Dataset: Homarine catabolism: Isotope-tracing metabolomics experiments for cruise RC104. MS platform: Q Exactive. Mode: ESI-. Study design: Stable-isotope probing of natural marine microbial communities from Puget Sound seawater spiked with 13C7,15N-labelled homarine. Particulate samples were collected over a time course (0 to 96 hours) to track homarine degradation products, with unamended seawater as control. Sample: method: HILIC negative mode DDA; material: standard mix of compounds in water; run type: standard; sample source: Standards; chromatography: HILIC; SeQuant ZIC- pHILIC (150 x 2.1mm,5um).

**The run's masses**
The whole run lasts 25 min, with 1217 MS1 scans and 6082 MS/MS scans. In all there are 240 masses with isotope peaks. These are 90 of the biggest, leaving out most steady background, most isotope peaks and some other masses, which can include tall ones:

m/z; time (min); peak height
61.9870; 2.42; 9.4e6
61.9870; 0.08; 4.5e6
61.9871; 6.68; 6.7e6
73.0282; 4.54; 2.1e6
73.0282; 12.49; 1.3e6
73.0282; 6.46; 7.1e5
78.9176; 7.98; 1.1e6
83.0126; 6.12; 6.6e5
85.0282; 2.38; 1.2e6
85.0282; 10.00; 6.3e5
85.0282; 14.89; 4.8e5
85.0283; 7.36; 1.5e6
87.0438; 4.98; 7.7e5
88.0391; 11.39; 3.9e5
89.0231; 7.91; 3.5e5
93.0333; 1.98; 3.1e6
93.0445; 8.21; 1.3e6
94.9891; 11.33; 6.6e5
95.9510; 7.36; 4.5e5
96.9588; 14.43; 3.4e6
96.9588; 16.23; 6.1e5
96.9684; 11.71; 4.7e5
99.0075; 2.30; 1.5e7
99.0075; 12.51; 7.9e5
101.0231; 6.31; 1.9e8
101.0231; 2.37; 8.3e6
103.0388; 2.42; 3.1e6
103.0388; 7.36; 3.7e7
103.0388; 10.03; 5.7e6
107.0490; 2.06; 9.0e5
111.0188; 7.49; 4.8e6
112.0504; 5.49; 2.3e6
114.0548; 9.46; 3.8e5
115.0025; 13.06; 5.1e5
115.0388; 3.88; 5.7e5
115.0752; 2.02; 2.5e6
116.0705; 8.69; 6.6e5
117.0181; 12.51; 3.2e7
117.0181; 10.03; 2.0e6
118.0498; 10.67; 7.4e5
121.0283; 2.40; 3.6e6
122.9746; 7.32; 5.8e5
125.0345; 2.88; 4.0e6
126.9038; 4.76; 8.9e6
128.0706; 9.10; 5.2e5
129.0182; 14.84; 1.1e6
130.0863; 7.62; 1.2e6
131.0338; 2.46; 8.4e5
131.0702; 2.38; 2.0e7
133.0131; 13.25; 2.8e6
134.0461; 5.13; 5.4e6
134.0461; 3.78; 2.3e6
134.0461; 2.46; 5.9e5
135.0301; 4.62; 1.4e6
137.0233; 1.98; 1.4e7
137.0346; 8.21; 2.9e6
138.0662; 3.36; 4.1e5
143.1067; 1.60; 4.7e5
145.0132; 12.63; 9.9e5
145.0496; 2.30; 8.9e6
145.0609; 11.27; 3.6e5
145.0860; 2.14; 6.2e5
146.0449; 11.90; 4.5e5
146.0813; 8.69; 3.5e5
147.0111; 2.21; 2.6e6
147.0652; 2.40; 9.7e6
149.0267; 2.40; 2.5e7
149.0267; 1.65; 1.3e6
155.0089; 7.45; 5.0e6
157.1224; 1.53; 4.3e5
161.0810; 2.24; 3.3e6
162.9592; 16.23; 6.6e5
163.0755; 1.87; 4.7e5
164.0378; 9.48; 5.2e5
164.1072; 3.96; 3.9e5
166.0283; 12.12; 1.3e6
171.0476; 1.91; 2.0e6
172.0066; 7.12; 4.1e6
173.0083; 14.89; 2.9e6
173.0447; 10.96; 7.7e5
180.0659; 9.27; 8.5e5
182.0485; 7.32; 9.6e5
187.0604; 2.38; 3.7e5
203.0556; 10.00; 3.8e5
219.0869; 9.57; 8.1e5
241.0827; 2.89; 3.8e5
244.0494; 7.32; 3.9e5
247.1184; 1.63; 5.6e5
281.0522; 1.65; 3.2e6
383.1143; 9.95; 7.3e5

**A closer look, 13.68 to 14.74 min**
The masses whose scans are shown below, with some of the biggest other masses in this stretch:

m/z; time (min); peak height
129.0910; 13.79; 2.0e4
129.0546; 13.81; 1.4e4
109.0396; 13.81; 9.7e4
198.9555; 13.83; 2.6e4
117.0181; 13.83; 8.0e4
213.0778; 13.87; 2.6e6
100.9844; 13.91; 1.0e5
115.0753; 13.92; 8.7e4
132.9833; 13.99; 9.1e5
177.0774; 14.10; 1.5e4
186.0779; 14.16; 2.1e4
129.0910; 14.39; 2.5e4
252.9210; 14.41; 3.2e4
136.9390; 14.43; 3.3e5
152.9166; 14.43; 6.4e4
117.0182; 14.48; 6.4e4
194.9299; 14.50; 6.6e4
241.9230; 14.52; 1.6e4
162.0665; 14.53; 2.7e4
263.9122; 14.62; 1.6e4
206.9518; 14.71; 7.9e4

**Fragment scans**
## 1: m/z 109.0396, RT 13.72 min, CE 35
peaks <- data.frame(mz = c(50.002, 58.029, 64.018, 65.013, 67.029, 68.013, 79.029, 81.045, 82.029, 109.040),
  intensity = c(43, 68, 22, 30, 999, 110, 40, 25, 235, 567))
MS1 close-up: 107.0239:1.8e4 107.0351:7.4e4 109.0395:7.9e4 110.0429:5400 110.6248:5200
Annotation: Tentative composition C5H5N2O-. The call may need more than this one scan.
Peaks: m/z 50.002 C3N- (loss of C2H5NO); m/z 67.029 C3H3N2- (loss of C2H2O); m/z 68.013 C3H2NO- (loss of C2H3N); m/z 79.029 C4H3N2- (loss of CH2O); m/z 82.029 C4H4NO- (loss of HCN); m/z 109.040 C5H5N2O- precursor

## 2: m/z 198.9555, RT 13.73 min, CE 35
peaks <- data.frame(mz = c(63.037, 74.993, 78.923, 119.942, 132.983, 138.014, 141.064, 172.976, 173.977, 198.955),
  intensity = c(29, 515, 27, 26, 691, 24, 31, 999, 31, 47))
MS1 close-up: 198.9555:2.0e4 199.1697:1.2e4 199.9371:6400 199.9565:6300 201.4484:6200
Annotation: Likely inorganic or metal-containing ion.

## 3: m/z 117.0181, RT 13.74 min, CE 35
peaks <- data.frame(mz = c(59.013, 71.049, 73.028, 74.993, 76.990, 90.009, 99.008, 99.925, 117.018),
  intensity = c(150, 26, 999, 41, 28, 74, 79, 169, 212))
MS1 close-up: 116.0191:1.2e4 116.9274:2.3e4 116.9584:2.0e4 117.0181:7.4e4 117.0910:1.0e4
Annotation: Tentatively Succinic acid, O=C(O)CCC(=O)O or a related isomer (C4H6O4, [M-H]-).
Chance of each structure for C4H6O4 [M-H]-: Succinic acid, O=C(O)CCC(=O)O (0.31); something else (0.69)
Peaks: m/z 59.013 C2H3O2- (loss of C2H2O2); m/z 73.028 C3H5O2- (loss of CO2); m/z 99.008 C4H3O3- (loss of H2O); m/z 117.018 C4H5O4- precursor

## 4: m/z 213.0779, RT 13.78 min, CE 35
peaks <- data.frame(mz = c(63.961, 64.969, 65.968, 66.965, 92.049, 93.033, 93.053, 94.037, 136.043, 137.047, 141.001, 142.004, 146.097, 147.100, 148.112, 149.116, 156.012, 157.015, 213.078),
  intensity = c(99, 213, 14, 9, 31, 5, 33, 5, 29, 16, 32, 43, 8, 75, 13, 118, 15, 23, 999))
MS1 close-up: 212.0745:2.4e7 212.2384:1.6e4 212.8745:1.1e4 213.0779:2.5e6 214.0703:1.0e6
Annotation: By mass alone: 149.116 C7H17O3-, 148.112 C10H14N-.

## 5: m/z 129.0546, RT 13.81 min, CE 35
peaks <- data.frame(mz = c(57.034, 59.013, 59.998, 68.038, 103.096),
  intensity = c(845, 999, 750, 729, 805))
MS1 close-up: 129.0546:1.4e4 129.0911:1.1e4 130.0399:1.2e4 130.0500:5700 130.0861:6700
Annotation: Tentative composition C6H9O3-.

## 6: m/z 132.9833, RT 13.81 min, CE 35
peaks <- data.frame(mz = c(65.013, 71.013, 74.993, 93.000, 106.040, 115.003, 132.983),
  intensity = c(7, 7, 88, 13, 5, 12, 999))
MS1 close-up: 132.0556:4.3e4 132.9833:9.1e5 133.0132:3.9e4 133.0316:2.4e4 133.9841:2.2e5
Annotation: By mass alone: 71.013 C3H3O2-.

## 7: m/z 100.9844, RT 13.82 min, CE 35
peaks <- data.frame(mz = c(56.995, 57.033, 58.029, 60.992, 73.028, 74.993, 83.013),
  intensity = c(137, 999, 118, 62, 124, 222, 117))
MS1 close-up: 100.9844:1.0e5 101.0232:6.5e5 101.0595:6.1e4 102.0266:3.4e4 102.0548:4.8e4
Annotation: Not annotated. The spectrum may be mixed.

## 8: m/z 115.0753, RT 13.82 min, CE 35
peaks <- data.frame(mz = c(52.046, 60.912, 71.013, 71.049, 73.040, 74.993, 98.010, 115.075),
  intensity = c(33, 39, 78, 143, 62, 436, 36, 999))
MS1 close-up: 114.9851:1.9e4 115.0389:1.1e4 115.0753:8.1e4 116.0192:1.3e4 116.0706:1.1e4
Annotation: By mass alone: 73.040 C2H5N2O-, 71.013 C3H3O2-.

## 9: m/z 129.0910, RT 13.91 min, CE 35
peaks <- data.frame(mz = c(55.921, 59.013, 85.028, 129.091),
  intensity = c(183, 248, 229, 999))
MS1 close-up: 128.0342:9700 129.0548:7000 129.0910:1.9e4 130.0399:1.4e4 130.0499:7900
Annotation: Tentative composition C7H13O2-.
Peaks: m/z 59.013 C2H3O2- (loss of C5H10); m/z 85.028 C4H5O2- (loss of C3H8); m/z 129.091 C7H13O2- precursor

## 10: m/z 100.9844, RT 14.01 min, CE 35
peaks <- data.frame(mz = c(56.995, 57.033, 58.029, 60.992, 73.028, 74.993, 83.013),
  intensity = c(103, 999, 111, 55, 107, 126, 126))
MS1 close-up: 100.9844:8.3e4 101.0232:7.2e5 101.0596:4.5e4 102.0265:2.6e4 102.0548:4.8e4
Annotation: No confident match or formula. The spectrum may be mixed.

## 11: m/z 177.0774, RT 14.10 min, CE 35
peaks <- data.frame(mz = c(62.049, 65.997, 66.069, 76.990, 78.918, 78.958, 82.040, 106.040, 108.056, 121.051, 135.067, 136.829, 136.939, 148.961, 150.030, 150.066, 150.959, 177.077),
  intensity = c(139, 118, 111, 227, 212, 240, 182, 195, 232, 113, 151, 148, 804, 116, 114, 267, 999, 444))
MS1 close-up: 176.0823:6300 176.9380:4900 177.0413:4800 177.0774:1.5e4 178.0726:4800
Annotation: Neutral losses: HCN to 150.066, C2H2O to 135.067.

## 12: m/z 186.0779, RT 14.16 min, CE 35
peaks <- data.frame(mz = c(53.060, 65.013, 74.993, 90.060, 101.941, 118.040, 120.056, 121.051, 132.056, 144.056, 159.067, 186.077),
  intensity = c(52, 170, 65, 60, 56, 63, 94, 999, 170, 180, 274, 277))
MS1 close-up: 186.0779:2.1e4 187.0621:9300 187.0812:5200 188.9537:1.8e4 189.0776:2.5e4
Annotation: C9H8N5-; most likely C9H9N5 as [M-H]-. No structure assigned.
Peaks: m/z 65.013 C3HN2-; m/z 118.040 C6H4N3- (loss of C3H4N2); m/z 120.056 C6H6N3- (loss of C3H2N2); m/z 121.051 C5H5N4- (loss of C4H3N); m/z 132.056 C7H6N3- (loss of C2H2N2); m/z 144.056 C8H6N3- (loss of CH2N2); m/z 159.067 C8H7N4- (loss of HCN); m/z 186.077 C9H8N5- precursor

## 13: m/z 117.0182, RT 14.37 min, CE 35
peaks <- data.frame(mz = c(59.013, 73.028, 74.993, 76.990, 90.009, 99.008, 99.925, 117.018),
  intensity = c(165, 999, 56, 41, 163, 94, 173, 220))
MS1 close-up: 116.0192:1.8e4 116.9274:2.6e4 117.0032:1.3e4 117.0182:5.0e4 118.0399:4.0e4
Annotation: C4H5O4-; most likely C4H6O4 as [M-H]-. No structure assigned.
Chance of each structure for C4H6O4 [M-H]-: Succinic acid, O=C(O)CCC(=O)O (0.12); 2-(2-hydroxyoxiran-2-yl)acetic acid, O=C(O)CC1(O)CO1 (0.06); Erythronolactone, O=C1OCC(O)C1O (0.06); 3-Methoxy-3-oxopropanoic acid, COC(=O)CC(=O)O (0.04); something else (0.72)
Peaks: m/z 59.013 C2H3O2- (loss of C2H2O2); m/z 73.028 C3H5O2- (loss of CO2); m/z 99.008 C4H3O3- (loss of H2O); m/z 117.018 C4H5O4- precursor

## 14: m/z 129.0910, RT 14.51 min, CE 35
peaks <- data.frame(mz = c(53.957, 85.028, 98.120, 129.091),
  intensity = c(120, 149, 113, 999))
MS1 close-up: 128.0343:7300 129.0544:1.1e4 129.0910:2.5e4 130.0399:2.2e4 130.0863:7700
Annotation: Tentative composition C7H13O2-.

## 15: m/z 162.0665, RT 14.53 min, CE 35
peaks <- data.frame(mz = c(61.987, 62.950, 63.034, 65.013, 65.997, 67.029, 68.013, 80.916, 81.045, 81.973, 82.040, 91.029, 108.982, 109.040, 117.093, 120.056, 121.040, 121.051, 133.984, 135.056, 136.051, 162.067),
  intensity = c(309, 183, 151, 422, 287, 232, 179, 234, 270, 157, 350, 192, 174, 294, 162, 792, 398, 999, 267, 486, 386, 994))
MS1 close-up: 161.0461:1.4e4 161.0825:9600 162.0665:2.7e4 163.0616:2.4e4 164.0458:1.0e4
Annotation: Formula candidates: C8H8N3O- 0.54. Assuming C8H8N3O-: fragments: 136.051 C6H6N3O-, 135.056 C7H7N2O-, 121.040 C6H5N2O-, 120.056 C6H6N3-, 109.040 C5H5N2O-, 91.029 C5H3N2-, 82.040 C3H4N3-, 81.045 C4H5N2-, 68.013 C3H2NO-, 67.029 C3H3N2-, 65.997 C3NO-, 65.013 C3HN2-. Neutral losses: HCN to 135.056, C2H2O to 120.056.

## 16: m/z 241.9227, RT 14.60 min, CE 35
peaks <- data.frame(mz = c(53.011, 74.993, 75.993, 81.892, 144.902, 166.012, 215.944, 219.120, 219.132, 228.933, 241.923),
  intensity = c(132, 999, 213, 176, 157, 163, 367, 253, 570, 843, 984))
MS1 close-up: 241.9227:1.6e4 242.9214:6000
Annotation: Likely inorganic or metal-containing ion.

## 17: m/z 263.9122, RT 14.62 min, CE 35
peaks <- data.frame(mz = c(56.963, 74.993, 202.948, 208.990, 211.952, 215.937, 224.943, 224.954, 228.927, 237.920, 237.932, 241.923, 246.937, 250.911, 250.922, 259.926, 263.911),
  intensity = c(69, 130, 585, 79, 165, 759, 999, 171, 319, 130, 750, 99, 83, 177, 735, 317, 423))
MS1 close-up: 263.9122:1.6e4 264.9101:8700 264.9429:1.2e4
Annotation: Likely inorganic or metal-containing ion.

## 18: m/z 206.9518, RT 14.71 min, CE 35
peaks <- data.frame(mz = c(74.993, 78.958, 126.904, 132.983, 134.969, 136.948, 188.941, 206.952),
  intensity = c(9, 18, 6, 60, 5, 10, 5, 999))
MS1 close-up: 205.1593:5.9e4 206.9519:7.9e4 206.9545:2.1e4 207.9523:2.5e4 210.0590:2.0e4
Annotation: Likely inorganic or metal-containing ion.

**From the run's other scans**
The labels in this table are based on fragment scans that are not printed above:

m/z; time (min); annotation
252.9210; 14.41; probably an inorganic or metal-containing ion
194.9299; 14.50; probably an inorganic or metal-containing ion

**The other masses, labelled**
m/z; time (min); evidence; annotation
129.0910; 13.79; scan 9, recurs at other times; tentatively C7H13O2- (perhaps background, or a peak's tail)
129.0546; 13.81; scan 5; tentatively C6H9O3-
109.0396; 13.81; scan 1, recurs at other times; tentatively C5H5N2O- (perhaps background, or a peak's tail)
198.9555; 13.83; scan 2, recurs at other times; probably an inorganic or metal-containing ion (perhaps background, or a peak's tail)
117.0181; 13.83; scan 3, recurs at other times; tentatively Succinic acid or an isomer, C4H6O4 [M-H]- (perhaps background, or a peak's tail)
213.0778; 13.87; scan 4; no label
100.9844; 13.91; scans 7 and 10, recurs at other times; no label (perhaps background, or a peak's tail)
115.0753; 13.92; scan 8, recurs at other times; no label (perhaps background, or a peak's tail)
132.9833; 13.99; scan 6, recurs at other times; no label (perhaps background, or a peak's tail)
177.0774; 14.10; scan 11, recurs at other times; no label (perhaps background, or a peak's tail)
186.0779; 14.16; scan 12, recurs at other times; probably C9H9N5 [M-H]- (perhaps background, or a peak's tail)
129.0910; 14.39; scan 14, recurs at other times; tentatively C7H13O2- (perhaps background, or a peak's tail)
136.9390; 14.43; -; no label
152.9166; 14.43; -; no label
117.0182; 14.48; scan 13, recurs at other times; probably C4H6O4 [M-H]- (perhaps background, or a peak's tail)
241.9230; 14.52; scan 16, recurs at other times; probably an inorganic or metal-containing ion (perhaps background, or a peak's tail)
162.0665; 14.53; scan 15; no label
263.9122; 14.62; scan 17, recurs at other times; probably an inorganic or metal-containing ion (perhaps background, or a peak's tail)
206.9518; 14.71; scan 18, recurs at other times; probably an inorganic or metal-containing ion (perhaps background, or a peak's tail)